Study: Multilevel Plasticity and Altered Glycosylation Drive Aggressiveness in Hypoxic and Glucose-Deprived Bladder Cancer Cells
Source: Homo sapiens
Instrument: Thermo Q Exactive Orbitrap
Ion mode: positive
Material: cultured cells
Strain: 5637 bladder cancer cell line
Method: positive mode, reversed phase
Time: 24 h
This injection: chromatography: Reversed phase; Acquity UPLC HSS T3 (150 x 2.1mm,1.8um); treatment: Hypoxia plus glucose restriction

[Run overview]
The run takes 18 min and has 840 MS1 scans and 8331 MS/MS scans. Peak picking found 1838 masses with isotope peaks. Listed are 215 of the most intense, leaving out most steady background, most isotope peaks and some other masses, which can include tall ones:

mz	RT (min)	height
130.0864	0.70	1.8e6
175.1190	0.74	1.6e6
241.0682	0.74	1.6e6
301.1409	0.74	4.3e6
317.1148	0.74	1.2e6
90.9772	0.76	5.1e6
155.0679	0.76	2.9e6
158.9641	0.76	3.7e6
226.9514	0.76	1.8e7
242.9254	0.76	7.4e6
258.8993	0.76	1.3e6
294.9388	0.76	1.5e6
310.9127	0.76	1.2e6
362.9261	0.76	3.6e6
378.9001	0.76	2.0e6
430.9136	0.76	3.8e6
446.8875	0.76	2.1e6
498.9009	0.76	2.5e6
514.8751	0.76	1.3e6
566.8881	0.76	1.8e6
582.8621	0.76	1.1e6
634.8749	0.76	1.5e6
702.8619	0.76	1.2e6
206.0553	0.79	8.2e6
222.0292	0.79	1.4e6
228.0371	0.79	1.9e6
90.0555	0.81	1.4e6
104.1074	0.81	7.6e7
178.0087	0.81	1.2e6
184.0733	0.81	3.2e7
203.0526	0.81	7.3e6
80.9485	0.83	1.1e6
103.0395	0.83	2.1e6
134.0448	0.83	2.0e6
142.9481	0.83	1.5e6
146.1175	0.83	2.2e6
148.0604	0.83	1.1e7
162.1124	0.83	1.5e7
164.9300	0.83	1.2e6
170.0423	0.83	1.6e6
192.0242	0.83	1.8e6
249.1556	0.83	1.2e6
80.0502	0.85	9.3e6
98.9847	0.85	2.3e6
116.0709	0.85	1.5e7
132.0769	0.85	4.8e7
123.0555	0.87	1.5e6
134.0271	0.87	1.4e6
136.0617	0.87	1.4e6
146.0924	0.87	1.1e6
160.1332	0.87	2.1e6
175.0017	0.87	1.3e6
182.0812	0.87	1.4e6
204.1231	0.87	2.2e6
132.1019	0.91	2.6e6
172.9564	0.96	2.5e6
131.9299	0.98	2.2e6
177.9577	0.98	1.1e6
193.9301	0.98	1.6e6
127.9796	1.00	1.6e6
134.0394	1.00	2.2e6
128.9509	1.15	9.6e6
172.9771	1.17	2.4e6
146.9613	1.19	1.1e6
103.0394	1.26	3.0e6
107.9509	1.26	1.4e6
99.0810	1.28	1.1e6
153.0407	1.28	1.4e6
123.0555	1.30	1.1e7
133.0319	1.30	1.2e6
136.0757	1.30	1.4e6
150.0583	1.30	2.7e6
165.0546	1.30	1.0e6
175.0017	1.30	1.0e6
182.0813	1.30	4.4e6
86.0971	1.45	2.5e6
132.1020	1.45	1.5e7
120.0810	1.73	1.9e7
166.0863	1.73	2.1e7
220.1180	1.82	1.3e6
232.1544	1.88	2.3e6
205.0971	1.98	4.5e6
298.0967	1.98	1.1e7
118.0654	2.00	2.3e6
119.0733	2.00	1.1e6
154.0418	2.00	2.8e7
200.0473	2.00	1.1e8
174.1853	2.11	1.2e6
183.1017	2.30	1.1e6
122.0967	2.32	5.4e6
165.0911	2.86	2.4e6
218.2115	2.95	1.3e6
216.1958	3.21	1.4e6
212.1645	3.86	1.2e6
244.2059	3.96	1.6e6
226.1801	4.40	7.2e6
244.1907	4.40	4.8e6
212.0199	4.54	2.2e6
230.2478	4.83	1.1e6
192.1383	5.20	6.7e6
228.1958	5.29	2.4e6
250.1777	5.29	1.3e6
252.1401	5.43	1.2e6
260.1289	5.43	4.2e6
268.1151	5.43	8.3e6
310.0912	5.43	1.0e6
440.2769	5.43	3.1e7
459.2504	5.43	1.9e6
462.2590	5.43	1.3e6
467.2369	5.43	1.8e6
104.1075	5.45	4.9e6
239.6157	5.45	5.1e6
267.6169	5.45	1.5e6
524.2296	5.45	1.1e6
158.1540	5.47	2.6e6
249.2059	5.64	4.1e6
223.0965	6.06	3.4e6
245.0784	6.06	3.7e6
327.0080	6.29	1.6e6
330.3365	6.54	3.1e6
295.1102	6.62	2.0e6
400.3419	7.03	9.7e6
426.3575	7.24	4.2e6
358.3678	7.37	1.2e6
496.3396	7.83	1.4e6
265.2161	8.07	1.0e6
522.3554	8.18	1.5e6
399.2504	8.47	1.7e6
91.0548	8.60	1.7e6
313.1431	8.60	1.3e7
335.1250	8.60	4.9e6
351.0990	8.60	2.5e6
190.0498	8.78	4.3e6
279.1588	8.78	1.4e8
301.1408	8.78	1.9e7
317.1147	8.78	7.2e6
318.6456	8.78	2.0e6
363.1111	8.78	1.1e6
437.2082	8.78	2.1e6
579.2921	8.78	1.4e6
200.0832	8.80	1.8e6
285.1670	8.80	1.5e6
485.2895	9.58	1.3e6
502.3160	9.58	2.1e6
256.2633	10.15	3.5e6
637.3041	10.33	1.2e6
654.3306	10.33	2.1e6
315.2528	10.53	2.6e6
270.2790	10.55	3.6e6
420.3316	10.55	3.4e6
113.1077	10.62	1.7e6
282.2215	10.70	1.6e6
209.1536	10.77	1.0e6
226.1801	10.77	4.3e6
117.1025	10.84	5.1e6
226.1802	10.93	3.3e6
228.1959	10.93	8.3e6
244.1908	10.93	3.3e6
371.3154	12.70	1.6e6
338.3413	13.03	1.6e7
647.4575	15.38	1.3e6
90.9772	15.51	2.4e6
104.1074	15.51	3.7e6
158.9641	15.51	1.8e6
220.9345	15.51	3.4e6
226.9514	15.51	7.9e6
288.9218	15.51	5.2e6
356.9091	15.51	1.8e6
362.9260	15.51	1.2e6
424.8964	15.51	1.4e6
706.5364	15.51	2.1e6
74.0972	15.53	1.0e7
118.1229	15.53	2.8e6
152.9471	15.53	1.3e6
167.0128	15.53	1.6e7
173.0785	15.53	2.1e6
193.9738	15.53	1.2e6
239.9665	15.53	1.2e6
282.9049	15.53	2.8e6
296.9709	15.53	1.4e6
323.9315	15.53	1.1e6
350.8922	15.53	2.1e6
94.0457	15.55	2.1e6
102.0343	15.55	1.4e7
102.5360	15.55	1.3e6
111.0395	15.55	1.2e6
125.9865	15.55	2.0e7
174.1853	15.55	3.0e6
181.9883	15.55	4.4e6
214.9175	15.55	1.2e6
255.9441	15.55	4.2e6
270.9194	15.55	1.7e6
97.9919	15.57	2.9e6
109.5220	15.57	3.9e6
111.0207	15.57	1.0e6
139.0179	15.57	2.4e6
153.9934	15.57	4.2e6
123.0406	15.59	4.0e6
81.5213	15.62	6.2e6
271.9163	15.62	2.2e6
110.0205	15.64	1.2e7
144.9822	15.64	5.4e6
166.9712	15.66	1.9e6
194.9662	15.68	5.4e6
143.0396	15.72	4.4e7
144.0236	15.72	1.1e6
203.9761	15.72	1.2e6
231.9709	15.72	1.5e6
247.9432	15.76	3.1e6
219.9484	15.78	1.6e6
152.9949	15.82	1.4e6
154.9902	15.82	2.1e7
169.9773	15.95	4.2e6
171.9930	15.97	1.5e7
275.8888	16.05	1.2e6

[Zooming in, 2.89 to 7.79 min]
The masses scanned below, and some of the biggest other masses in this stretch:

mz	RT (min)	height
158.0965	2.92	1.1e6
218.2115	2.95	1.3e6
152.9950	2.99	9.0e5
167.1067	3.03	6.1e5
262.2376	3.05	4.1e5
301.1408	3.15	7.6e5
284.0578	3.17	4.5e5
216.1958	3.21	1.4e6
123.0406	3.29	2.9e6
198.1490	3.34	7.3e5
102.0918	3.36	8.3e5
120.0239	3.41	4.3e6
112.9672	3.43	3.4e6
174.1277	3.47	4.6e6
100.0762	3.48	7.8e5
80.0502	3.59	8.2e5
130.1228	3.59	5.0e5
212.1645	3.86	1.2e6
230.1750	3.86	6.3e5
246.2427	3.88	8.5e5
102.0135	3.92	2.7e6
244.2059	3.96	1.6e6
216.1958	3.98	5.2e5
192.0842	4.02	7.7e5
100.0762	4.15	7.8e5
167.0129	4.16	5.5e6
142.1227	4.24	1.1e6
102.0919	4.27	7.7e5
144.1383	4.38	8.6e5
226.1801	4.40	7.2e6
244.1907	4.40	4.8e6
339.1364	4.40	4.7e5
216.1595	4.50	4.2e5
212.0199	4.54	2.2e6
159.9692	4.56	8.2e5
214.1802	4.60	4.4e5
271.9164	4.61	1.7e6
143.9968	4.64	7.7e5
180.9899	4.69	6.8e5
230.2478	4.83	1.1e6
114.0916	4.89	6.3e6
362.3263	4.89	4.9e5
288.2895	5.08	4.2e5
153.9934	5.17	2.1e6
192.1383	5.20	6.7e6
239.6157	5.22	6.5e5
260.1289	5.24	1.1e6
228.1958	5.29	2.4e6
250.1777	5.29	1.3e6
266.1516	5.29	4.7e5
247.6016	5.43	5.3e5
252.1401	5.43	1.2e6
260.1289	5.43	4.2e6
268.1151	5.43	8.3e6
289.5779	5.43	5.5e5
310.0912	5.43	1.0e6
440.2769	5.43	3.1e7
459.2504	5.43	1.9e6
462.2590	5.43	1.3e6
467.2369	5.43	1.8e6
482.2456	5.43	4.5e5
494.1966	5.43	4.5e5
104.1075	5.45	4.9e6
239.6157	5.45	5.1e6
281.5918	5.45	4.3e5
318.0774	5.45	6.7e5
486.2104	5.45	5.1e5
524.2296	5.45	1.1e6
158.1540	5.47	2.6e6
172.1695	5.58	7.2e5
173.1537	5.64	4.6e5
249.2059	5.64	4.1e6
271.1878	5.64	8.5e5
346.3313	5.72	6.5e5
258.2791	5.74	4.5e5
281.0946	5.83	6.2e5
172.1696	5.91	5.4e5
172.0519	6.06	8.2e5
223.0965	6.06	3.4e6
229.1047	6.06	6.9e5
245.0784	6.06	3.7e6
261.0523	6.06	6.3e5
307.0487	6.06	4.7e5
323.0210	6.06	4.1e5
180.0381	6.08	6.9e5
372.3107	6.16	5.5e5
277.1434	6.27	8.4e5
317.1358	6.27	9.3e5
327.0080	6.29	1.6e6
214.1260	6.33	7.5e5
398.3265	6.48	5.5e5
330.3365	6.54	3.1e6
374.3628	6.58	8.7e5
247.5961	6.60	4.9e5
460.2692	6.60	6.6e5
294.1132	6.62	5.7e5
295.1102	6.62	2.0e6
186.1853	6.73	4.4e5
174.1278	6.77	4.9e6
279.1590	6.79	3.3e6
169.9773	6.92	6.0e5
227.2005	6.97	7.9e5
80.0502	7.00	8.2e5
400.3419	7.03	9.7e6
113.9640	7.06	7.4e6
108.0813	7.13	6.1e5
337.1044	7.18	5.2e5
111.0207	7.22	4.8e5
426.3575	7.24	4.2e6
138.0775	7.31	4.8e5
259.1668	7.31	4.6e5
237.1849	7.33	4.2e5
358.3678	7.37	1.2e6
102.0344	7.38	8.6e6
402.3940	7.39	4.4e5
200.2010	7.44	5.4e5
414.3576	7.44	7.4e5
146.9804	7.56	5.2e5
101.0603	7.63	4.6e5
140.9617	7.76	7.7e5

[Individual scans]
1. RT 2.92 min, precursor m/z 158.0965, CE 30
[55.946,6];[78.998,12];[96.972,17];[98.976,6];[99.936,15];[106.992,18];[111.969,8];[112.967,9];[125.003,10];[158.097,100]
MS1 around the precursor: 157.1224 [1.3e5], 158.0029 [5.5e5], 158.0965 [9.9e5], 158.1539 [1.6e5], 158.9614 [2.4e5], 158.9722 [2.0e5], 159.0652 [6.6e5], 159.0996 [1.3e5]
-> Ion formula probably C11H12N+. Possibly formed in the source.

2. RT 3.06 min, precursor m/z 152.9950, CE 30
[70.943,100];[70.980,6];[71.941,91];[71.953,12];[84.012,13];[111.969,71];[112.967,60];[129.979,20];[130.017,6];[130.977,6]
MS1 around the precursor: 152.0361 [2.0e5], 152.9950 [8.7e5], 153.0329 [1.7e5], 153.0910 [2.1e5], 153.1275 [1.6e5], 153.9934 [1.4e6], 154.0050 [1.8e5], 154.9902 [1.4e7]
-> Likely inorganic or metal-containing ion.

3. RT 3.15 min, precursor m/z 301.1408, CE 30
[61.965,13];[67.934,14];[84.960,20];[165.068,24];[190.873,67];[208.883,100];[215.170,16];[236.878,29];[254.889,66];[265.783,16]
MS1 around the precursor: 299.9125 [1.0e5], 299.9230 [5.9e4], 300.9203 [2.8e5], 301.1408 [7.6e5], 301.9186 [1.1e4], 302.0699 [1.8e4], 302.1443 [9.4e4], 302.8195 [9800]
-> The ion is C16H22NaO4+. Another ion of the same compound would help confirm this. Some main peaks are unassigned, so the spectrum may be mixed.

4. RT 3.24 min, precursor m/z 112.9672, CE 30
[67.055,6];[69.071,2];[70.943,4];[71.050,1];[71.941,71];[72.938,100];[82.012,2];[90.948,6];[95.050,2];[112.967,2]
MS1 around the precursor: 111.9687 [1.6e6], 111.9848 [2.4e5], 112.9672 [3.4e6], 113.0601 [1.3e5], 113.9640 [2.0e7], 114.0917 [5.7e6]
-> Likely inorganic or metal-containing ion.

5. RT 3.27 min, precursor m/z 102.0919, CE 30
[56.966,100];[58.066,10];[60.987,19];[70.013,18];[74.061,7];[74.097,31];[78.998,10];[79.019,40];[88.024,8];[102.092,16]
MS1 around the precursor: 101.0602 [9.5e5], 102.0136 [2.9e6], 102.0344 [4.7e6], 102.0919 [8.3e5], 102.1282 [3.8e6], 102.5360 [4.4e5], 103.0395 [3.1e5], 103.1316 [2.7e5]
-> Mass differences fit CO to 74.097. By mass alone: 74.097 C4H12N+, 74.061 C3H8NO+, 58.066 C3H8N+. No confident formula. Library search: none. The spectrum may be mixed.

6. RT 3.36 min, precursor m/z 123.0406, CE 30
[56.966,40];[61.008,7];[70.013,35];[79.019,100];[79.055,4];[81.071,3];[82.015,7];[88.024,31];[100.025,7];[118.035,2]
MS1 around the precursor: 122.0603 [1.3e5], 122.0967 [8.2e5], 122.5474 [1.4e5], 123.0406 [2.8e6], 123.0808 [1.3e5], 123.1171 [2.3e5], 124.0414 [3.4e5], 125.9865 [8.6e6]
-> Probably not a sample metabolite as such: magnesium adduct ion, MgC4H7N2O+.

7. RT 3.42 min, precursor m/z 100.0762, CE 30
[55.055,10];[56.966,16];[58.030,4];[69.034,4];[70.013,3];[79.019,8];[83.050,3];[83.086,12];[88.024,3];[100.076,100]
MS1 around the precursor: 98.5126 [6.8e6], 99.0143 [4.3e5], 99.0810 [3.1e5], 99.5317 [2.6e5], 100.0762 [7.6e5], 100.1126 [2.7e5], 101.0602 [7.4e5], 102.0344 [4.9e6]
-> Ion formula probably C5H10NO+. The spectrum may be mixed.

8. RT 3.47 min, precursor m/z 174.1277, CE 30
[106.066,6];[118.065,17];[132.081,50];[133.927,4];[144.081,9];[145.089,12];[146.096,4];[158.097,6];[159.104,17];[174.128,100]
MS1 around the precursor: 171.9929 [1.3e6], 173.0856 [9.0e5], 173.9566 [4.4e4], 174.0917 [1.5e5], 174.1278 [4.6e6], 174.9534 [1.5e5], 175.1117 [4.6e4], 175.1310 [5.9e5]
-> Likely 2,2,4-Trimethyl-1,2-dihydroquinoline, CC1=CC(C)(C)Nc2ccccc21 (C12H15N, [M+H]+). Likely class: Quinolines and derivatives.
Peaks: 174.128 C12H16N+ (precursor); 159.104 C11H13N+•; 158.097 C11H12N+ loss of CH4; 146.096 C10H12N+ loss of C2H4; 145.089 C10H11N+•; 144.081 C10H10N+ loss of C2H6; 132.081 C9H10N+ loss of C3H6; 118.065 C8H8N+ loss of C4H8; 106.066 C7H8N+ loss of C5H8
Possible structures for C12H15N [M+H]+ (probability): 2,2,4-Trimethyl-1,2-dihydroquinoline, CC1=CC(C)(C)Nc2ccccc21: 0.88; something else: 0.12

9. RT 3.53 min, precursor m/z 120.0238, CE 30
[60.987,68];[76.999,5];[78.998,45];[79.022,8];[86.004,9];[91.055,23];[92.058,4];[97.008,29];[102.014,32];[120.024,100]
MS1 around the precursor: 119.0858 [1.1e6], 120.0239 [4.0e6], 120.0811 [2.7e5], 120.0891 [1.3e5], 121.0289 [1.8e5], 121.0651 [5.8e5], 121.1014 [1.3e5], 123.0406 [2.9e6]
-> Mass differences fit H2O to 102.014. No confident formula. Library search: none.

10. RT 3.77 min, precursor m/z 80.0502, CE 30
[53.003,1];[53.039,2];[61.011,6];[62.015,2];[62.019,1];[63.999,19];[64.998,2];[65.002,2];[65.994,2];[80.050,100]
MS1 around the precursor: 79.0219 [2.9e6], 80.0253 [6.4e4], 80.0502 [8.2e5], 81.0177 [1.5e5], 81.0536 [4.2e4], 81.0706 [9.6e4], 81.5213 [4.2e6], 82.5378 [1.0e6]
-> Mass differences fit HCN to 53.039. By mass alone: 53.039 C4H5+. No confident formula. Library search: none.

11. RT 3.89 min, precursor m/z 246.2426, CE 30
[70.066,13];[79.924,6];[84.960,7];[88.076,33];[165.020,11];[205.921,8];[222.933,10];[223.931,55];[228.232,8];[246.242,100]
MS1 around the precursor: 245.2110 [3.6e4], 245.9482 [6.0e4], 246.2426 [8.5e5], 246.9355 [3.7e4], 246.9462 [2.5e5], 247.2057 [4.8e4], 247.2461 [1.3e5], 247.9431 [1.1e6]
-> Ion formula probably C14H32NO2+.

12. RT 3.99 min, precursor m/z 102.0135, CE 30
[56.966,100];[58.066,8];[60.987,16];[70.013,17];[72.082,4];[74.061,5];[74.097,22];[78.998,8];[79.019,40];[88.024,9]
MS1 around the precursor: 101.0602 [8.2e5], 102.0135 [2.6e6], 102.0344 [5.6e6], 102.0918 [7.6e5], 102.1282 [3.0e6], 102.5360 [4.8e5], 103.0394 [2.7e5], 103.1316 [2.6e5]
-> No confident formula. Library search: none. The spectrum may be mixed.

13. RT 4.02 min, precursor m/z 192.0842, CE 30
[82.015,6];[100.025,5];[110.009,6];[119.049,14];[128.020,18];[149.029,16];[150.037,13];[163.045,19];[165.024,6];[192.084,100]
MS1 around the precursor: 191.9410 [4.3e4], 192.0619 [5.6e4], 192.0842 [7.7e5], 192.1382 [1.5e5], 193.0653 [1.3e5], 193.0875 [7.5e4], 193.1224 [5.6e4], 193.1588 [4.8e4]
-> Ion formula probably C11H14NS+. The call may need more than this one scan.

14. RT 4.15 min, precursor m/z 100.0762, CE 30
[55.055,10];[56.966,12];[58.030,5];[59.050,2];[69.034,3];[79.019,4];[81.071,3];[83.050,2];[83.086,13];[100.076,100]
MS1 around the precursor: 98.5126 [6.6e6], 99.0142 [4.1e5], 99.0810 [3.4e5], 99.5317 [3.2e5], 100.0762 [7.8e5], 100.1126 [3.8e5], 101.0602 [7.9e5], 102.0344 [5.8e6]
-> Ion formula probably C5H10NO+. The spectrum may be mixed.

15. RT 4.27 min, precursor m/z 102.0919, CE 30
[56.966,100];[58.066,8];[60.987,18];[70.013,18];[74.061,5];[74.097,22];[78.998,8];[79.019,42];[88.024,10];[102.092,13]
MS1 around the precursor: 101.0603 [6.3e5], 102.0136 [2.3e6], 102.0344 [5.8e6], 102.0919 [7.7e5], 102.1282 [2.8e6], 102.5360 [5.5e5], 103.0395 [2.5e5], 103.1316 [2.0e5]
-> Ion formula probably C5H12NO+. The call may need more than this one scan. Some main peaks are unassigned, so the spectrum may be mixed. The spectrum may be mixed.

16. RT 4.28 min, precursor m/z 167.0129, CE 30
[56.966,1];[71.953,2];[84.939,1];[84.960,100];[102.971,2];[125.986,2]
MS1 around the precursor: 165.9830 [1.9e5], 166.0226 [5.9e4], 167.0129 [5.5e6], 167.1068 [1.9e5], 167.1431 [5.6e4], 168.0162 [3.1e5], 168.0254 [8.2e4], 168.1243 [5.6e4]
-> Likely inorganic or metal-containing ion.

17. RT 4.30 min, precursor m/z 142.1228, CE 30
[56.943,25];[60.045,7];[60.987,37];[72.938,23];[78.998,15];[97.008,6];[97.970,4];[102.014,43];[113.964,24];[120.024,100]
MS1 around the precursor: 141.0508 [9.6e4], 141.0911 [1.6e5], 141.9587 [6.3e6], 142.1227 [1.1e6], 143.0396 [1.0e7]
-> Ion formula probably C8H16NO+. The call may need more than this one scan. Some main peaks are unassigned, so the spectrum may be mixed. The spectrum may be mixed.

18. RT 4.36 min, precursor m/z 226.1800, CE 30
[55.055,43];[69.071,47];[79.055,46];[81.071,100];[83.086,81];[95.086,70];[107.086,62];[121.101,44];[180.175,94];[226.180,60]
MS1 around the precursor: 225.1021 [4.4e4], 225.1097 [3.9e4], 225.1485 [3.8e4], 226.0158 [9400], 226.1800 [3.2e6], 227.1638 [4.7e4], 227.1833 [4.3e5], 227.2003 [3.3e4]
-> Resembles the [M+H-H2O]+ spectrum of FA 13:1;O2 (m/z 227.1642); the precursor differs by +HN -O. 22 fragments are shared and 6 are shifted. That gives C13H24NO2+. Probably O replaced by NH (such as acid to amide); the site is not known. The link is tentative.
Peaks: 226.180 C13H24NO2+ (precursor); 180.175 C12H22N+ loss of CH2O2; 121.101 C9H13+; 107.086 C8H11+; 95.086 C7H11+; 83.086 C6H11+; 81.071 C6H9+; 79.055 C6H7+; 69.071 C5H9+; 55.055 C4H7+

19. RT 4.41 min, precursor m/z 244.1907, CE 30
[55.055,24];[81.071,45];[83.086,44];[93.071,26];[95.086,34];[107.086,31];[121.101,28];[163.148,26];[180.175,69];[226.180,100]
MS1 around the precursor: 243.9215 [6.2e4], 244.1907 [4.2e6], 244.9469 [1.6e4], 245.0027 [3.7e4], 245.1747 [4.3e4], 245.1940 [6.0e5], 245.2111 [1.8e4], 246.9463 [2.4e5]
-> Likely formula C13H25NO3 ([M+H]+, ion C13H26NO3+). Likely class: Fatty Acyls.
Peaks: 226.180 C13H24NO2+ loss of H2O; 180.175 C12H22N+ loss of CH2O2 + H2O; 163.148 C12H19+; 121.101 C9H13+; 107.086 C8H11+; 95.086 C7H11+; 93.071 C7H9+; 83.086 C6H11+; 81.071 C6H9+; 55.055 C4H7+
Possible structures for C13H25NO3 [M+H]+ (probability): 13-amino-13-oxotridecanoic acid, NC(=O)CCCCCCCCCCCC(=O)O (in silico): 0.21; something else: 0.79

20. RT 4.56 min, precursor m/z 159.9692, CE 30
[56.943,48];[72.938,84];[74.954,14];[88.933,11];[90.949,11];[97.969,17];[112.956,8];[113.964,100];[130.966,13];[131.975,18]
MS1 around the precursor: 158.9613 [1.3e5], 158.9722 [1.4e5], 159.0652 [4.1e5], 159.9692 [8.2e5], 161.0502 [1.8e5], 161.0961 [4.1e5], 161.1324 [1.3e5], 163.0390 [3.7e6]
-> Likely inorganic or metal-containing ion.

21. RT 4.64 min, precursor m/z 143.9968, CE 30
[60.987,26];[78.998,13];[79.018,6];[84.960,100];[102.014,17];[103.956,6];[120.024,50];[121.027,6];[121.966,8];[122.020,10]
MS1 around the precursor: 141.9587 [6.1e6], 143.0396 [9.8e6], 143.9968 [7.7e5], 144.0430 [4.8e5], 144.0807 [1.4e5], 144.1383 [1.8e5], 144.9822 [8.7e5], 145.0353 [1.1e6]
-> Likely inorganic or metal-containing ion. The spectrum may be mixed.

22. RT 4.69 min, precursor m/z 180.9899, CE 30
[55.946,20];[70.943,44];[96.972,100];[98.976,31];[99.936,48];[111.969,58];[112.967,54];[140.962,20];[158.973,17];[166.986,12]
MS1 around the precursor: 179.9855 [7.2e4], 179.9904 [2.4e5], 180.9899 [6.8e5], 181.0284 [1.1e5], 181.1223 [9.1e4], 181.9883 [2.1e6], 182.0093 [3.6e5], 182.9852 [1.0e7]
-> Likely inorganic or metal-containing ion.

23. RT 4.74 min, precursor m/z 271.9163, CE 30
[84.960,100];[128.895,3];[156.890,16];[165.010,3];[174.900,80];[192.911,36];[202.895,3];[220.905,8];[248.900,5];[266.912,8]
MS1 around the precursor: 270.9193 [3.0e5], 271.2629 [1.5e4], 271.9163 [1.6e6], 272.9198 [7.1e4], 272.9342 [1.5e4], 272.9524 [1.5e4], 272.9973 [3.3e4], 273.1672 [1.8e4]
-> Likely inorganic or metal-containing ion.

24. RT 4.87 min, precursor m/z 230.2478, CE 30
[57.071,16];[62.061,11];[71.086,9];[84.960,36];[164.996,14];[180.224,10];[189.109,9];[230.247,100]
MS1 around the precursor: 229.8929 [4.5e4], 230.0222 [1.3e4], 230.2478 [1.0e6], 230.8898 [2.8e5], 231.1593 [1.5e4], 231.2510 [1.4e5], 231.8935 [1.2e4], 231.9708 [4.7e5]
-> By mass alone: 71.086 C5H11+, 62.061 C2H8NO+, 57.071 C4H9+. No confident formula. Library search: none.

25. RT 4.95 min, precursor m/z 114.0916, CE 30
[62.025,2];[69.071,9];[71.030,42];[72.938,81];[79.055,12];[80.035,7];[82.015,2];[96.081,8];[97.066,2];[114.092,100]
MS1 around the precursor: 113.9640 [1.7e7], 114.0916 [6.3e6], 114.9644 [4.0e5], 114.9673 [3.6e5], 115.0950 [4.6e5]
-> Ion formula probably C6H12NO+. The call may need more than this one scan. Some main peaks are unassigned, so the spectrum may be mixed. The spectrum may be mixed.

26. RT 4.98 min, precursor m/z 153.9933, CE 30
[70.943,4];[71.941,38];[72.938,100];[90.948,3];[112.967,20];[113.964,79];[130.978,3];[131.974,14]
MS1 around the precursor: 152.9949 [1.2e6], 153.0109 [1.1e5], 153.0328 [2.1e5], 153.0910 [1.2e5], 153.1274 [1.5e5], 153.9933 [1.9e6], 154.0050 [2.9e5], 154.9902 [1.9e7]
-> Likely inorganic or metal-containing ion.

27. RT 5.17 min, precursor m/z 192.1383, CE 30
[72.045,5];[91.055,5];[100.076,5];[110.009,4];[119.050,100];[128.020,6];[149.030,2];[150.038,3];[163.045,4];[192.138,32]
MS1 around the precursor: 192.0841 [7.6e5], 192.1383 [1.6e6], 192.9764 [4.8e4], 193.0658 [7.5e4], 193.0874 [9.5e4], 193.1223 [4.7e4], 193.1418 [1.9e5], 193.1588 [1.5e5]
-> The ion is C12H18NO+. Likely class: Benzene and substituted derivatives.
Peaks: 192.138 C12H18NO+ (precursor); 119.050 C8H7O+ loss of C4H11N; 100.076 C5H10NO+ loss of C7H8; 91.055 C7H7+; 72.045 C3H6NO+

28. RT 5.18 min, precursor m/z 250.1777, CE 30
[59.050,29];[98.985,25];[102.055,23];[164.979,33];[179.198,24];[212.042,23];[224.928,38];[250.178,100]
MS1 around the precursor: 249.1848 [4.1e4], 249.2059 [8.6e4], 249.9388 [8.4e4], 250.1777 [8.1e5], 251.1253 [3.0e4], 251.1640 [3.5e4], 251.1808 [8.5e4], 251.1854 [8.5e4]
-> The ion is C13H25NNaO2+. Another ion of the same compound would help confirm this.

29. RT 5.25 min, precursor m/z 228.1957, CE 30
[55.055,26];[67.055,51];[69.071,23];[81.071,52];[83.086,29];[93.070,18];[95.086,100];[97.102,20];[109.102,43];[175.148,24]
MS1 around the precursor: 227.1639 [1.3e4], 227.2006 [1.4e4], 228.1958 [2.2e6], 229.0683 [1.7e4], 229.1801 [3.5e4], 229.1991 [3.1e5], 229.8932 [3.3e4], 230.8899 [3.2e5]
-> Elutes with scan 28, and the two masses fit one molecule, C13H25NO2, as [M+Na]+ there and [M+H]+ here. That would make the ion C13H26NO2+.
Peaks: 175.148 C13H19+ loss of 2 H2O + NH3; 109.102 C8H13+; 97.102 C7H13+; 95.086 C7H11+; 93.070 C7H9+; 83.086 C6H11+; 81.071 C6H9+; 69.071 C5H9+; 67.055 C5H7+; 55.055 C4H7+

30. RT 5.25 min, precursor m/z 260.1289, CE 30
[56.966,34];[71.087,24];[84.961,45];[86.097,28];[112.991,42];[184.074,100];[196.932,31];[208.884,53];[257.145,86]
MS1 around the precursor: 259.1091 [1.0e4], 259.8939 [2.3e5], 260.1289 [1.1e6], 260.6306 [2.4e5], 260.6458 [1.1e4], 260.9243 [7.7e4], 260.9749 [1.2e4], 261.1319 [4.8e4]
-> Likely multiply charged ion. Another ion of the same compound would help confirm this.

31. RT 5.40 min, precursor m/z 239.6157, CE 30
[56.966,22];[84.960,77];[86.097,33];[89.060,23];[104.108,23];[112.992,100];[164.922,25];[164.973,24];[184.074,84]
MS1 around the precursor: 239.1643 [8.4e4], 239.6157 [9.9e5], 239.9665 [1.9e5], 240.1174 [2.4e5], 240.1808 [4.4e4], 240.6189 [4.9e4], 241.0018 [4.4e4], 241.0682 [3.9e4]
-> Likely multiply charged ion. Another ion of the same compound would help confirm this.

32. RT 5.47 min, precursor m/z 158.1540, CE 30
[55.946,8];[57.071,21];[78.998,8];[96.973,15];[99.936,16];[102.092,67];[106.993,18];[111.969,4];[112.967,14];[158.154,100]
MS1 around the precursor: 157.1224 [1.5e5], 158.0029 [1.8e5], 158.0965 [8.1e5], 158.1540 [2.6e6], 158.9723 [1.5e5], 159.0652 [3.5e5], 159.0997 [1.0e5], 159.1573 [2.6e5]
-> Likely formula C9H19NO ([M+H]+, ion C9H20NO+).
Peaks: 158.154 C9H20NO+ (precursor); 102.092 C5H12NO+ loss of C4H8; 57.071 C4H9+

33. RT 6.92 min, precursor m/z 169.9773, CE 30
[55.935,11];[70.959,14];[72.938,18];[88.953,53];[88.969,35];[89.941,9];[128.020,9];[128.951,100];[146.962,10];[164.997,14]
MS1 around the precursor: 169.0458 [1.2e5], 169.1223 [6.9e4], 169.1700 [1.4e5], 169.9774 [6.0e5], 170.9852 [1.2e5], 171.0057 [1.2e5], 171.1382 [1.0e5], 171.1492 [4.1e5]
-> Likely inorganic or metal-containing ion.

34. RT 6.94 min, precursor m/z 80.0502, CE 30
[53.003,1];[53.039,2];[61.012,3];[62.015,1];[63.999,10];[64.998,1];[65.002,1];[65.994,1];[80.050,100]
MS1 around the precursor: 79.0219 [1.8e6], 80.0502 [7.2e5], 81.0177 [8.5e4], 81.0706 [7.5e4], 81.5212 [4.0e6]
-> Mass differences fit HCN to 53.039. By mass alone: 53.039 C4H5+. No confident formula. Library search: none.

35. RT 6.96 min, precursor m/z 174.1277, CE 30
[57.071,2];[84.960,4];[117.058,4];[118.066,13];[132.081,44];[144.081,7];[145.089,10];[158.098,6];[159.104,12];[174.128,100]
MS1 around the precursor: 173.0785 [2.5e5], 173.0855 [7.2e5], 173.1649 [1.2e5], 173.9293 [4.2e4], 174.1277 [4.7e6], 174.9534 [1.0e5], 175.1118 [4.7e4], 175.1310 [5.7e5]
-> Likely 2,2,4-Trimethyl-1,2-dihydroquinoline, CC1=CC(C)(C)Nc2ccccc21 (C12H15N, [M+H]+). Likely class: Quinolines and derivatives.
Peaks: 174.128 C12H16N+ (precursor); 159.104 C11H13N+•; 158.098 C11H12N+ loss of CH4; 145.089 C10H11N+•; 144.081 C10H10N+ loss of C2H6; 132.081 C9H10N+ loss of C3H6; 118.066 C8H8N+ loss of C4H8; 57.071 C4H9+
Possible structures for C12H15N [M+H]+ (probability): 2,2,4-Trimethyl-1,2-dihydroquinoline, CC1=CC(C)(C)Nc2ccccc21: 0.88; something else: 0.12

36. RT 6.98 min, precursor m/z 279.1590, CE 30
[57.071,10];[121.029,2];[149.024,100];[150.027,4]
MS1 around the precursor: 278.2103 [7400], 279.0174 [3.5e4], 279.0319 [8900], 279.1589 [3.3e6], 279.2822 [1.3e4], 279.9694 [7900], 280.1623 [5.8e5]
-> Tentatively Dibutyl phthalate, CCCCOC(=O)c1ccccc1C(=O)OCCCC or a related isomer (C16H22O4, [M+H]+). Likely class: Benzene and substituted derivatives.
Peaks: 149.024 C8H5O3+; 57.071 C4H9+

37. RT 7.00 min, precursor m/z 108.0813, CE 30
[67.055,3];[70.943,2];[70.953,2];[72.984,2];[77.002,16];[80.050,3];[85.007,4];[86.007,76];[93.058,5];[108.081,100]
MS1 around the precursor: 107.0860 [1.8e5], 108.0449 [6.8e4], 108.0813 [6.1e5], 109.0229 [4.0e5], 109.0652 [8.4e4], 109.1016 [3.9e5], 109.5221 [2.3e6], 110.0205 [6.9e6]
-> Ion formula probably C7H10N+. The call may need more than this one scan.

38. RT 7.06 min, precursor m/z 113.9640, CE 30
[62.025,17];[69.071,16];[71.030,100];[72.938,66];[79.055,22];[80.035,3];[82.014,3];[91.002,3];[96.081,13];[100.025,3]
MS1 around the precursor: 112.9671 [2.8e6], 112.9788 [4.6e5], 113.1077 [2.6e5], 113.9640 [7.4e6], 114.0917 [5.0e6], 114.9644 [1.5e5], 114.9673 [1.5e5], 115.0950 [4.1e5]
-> No confident formula. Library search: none.

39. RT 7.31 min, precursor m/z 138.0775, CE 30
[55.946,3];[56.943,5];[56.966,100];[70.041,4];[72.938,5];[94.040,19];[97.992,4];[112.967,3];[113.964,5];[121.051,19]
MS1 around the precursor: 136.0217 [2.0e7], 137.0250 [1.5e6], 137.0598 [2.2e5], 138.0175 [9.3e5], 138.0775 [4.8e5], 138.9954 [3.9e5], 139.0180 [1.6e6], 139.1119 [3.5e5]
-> Ion formula probably C5H8N5+. The call may need more than this one scan. The spectrum may be mixed.

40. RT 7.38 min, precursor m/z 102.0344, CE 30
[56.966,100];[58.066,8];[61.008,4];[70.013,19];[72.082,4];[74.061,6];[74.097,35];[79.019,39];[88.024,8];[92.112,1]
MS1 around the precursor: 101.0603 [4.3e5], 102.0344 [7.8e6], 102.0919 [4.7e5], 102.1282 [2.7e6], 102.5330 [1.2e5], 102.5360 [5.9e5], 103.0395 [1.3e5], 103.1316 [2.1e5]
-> No confident formula. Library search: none.

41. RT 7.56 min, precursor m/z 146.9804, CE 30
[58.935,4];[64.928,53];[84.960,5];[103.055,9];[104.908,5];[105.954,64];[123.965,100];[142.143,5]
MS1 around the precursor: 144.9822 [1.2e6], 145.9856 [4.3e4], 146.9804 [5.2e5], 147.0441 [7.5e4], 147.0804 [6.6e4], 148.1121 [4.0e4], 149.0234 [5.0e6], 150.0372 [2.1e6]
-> Likely inorganic or metal-containing ion.

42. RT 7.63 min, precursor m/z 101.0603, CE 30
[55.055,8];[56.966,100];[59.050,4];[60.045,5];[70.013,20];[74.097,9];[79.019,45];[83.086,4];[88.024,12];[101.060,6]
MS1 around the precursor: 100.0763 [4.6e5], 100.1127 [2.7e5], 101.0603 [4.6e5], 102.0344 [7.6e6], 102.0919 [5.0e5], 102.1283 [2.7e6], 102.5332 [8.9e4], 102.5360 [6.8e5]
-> Likely formula C5H8O2 ([M+H]+, ion C5H9O2+). Some main peaks are unassigned, so the spectrum may be mixed.

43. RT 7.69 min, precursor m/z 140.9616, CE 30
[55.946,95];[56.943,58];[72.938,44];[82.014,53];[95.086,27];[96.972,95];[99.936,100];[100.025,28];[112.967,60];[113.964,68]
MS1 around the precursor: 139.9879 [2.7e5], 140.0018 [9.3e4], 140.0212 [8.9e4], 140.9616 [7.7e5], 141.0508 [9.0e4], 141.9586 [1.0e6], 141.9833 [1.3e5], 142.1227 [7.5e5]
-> Likely inorganic or metal-containing ion.

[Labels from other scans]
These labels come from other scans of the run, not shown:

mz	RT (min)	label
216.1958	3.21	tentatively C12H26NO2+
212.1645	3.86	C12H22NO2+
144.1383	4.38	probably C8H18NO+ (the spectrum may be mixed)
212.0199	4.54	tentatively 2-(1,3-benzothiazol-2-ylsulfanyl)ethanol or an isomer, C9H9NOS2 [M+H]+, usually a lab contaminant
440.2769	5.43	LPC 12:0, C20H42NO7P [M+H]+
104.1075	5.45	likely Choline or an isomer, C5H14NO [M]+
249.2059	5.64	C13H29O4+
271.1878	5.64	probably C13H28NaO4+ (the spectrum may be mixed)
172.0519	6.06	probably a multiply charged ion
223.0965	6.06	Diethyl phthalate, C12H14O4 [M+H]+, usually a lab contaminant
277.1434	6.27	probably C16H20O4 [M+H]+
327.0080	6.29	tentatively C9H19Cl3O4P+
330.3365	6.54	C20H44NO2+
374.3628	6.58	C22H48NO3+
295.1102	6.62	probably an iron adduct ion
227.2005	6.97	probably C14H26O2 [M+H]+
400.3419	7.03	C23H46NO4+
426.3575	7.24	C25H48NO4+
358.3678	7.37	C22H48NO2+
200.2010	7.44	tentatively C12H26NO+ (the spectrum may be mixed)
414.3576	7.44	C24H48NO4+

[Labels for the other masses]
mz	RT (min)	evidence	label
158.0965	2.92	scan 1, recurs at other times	tentatively C11H12N+ (perhaps background, or a peak's tail)
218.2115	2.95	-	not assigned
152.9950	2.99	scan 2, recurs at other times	probably an inorganic or metal-containing ion (perhaps background, or a peak's tail)
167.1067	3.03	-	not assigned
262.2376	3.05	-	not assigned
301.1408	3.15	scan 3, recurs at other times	probably C16H22NaO4+ (the spectrum may be mixed) (perhaps background, or a peak's tail)
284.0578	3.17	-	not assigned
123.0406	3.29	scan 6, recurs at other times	probably a magnesium adduct ion (perhaps background, or a peak's tail)
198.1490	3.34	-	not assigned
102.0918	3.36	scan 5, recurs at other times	not assigned (perhaps background, or a peak's tail)
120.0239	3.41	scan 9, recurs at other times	not assigned (perhaps background, or a peak's tail)
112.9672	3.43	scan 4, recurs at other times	probably an inorganic or metal-containing ion (perhaps background, or a peak's tail)
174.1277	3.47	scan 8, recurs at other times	likely 2,2,4-Trimethyl-1,2-dihydroquinoline, C12H15N [M+H]+, usually a lab contaminant (perhaps background, or a peak's tail)
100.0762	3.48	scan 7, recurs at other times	tentatively C5H10NO+ (the spectrum may be mixed) (perhaps background, or a peak's tail)
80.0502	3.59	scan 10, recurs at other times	not assigned (perhaps background, or a peak's tail)
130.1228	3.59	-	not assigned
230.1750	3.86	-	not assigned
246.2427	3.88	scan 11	tentatively C14H32NO2+
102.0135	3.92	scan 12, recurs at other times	not assigned (perhaps background, or a peak's tail)
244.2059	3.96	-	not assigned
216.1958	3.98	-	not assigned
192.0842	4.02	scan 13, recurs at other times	tentatively C11H14NS+ (perhaps background, or a peak's tail)
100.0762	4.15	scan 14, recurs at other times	tentatively C5H10NO+ (the spectrum may be mixed) (perhaps background, or a peak's tail)
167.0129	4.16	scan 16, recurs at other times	probably an inorganic or metal-containing ion (perhaps background, or a peak's tail)
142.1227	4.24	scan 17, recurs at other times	tentatively C8H16NO+ (the spectrum may be mixed) (perhaps background, or a peak's tail)
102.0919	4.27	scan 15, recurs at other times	tentatively C5H12NO+ (the spectrum may be mixed) (perhaps background, or a peak's tail)
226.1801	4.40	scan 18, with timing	probably [M+H-H2O]+ of the molecule that gives 244.1907 (C13H25NO3)
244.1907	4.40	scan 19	probably C13H25NO3 [M+H]+
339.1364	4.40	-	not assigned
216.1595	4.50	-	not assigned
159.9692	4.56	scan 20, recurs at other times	probably an inorganic or metal-containing ion (perhaps background, or a peak's tail)
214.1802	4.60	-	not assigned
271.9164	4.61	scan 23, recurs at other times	probably an inorganic or metal-containing ion (perhaps background, or a peak's tail)
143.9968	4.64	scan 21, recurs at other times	probably an inorganic or metal-containing ion (perhaps background, or a peak's tail)
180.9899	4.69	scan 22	probably an inorganic or metal-containing ion
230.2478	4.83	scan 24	not assigned
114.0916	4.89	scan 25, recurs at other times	tentatively C6H12NO+ (the spectrum may be mixed) (perhaps background, or a peak's tail)
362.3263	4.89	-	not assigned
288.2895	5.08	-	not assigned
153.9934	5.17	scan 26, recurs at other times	probably an inorganic or metal-containing ion (perhaps background, or a peak's tail)
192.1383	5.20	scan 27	C12H18NO+
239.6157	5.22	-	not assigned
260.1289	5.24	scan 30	probably a multiply charged ion
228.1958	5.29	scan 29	C13H26NO2+, which with 250.1777 and 266.1516 fits [M+H]+ of C13H25NO2
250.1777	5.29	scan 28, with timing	probably [M+Na]+ of the molecule that gives 228.1958 (C13H25NO2)
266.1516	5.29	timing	probably [M+K]+ of the molecule that gives 228.1958 (C13H25NO2)
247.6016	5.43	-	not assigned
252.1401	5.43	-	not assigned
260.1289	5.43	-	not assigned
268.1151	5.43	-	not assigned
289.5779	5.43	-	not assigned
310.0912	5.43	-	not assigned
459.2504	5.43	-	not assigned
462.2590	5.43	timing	probably [M+Na]+ of the molecule that gives 440.2769 (LPC 12:0)
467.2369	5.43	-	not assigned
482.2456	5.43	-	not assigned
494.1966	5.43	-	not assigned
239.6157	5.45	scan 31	probably a multiply charged ion
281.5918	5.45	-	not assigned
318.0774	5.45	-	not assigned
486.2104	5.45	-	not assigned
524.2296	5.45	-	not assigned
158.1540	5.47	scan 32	probably C9H19NO [M+H]+
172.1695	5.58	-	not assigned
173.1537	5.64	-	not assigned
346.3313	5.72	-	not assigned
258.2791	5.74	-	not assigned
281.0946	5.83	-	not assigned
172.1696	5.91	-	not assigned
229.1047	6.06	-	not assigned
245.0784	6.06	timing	probably [M+Na]+ of the molecule that gives 223.0965 (Diethyl phthalate), usually a lab contaminant
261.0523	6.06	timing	probably [M+K]+ of the molecule that gives 223.0965 (Diethyl phthalate), usually a lab contaminant
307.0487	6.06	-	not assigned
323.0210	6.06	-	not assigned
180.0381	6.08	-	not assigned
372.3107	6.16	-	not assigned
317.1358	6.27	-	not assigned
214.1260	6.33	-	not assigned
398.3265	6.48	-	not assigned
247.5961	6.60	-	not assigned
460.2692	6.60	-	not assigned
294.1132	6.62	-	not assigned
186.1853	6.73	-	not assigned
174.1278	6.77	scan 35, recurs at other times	likely 2,2,4-Trimethyl-1,2-dihydroquinoline, C12H15N [M+H]+, usually a lab contaminant (perhaps background, or a peak's tail)
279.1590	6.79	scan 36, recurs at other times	tentatively Dibutyl phthalate or an isomer, C16H22O4 [M+H]+, usually a lab contaminant (perhaps background, or a peak's tail)
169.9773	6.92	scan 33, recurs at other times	probably an inorganic or metal-containing ion (perhaps background, or a peak's tail)
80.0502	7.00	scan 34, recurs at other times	not assigned (perhaps background, or a peak's tail)
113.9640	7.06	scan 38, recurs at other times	not assigned (perhaps background, or a peak's tail)
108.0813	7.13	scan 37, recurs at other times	tentatively C7H10N+ (perhaps background, or a peak's tail)
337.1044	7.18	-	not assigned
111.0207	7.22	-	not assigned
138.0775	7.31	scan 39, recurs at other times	tentatively C5H8N5+ (the spectrum may be mixed) (perhaps background, or a peak's tail)
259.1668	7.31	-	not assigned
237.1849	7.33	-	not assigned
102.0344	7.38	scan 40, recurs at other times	not assigned (perhaps background, or a peak's tail)
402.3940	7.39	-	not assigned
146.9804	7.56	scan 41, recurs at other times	probably an inorganic or metal-containing ion (perhaps background, or a peak's tail)
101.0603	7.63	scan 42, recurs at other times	probably C5H8O2 [M+H]+ (the spectrum may be mixed) (perhaps background, or a peak's tail)
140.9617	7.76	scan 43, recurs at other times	probably an inorganic or metal-containing ion (perhaps background, or a peak's tail)

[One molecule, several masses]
- At 4.40 min, 2 masses probably come from one molecule, C13H25NO3: 244.1907 [M+H]+ and 226.1801 [M+H-H2O]+.
- At 5.29 min, 3 masses probably come from one molecule, C13H25NO2: 228.1958 [M+H]+, 250.1777 [M+Na]+ and 266.1516 [M+K]+.
- At 5.43 min, 2 masses probably come from one molecule, LPC 12:0 (C20H42NO7P): 440.2769 [M+H]+ and 462.2590 [M+Na]+.
- At 6.06 min, 3 masses probably come from one molecule, Diethyl phthalate (C12H14O4), usually a lab contaminant: 223.0965 [M+H]+, 245.0784 [M+Na]+ and 261.0523 [M+K]+.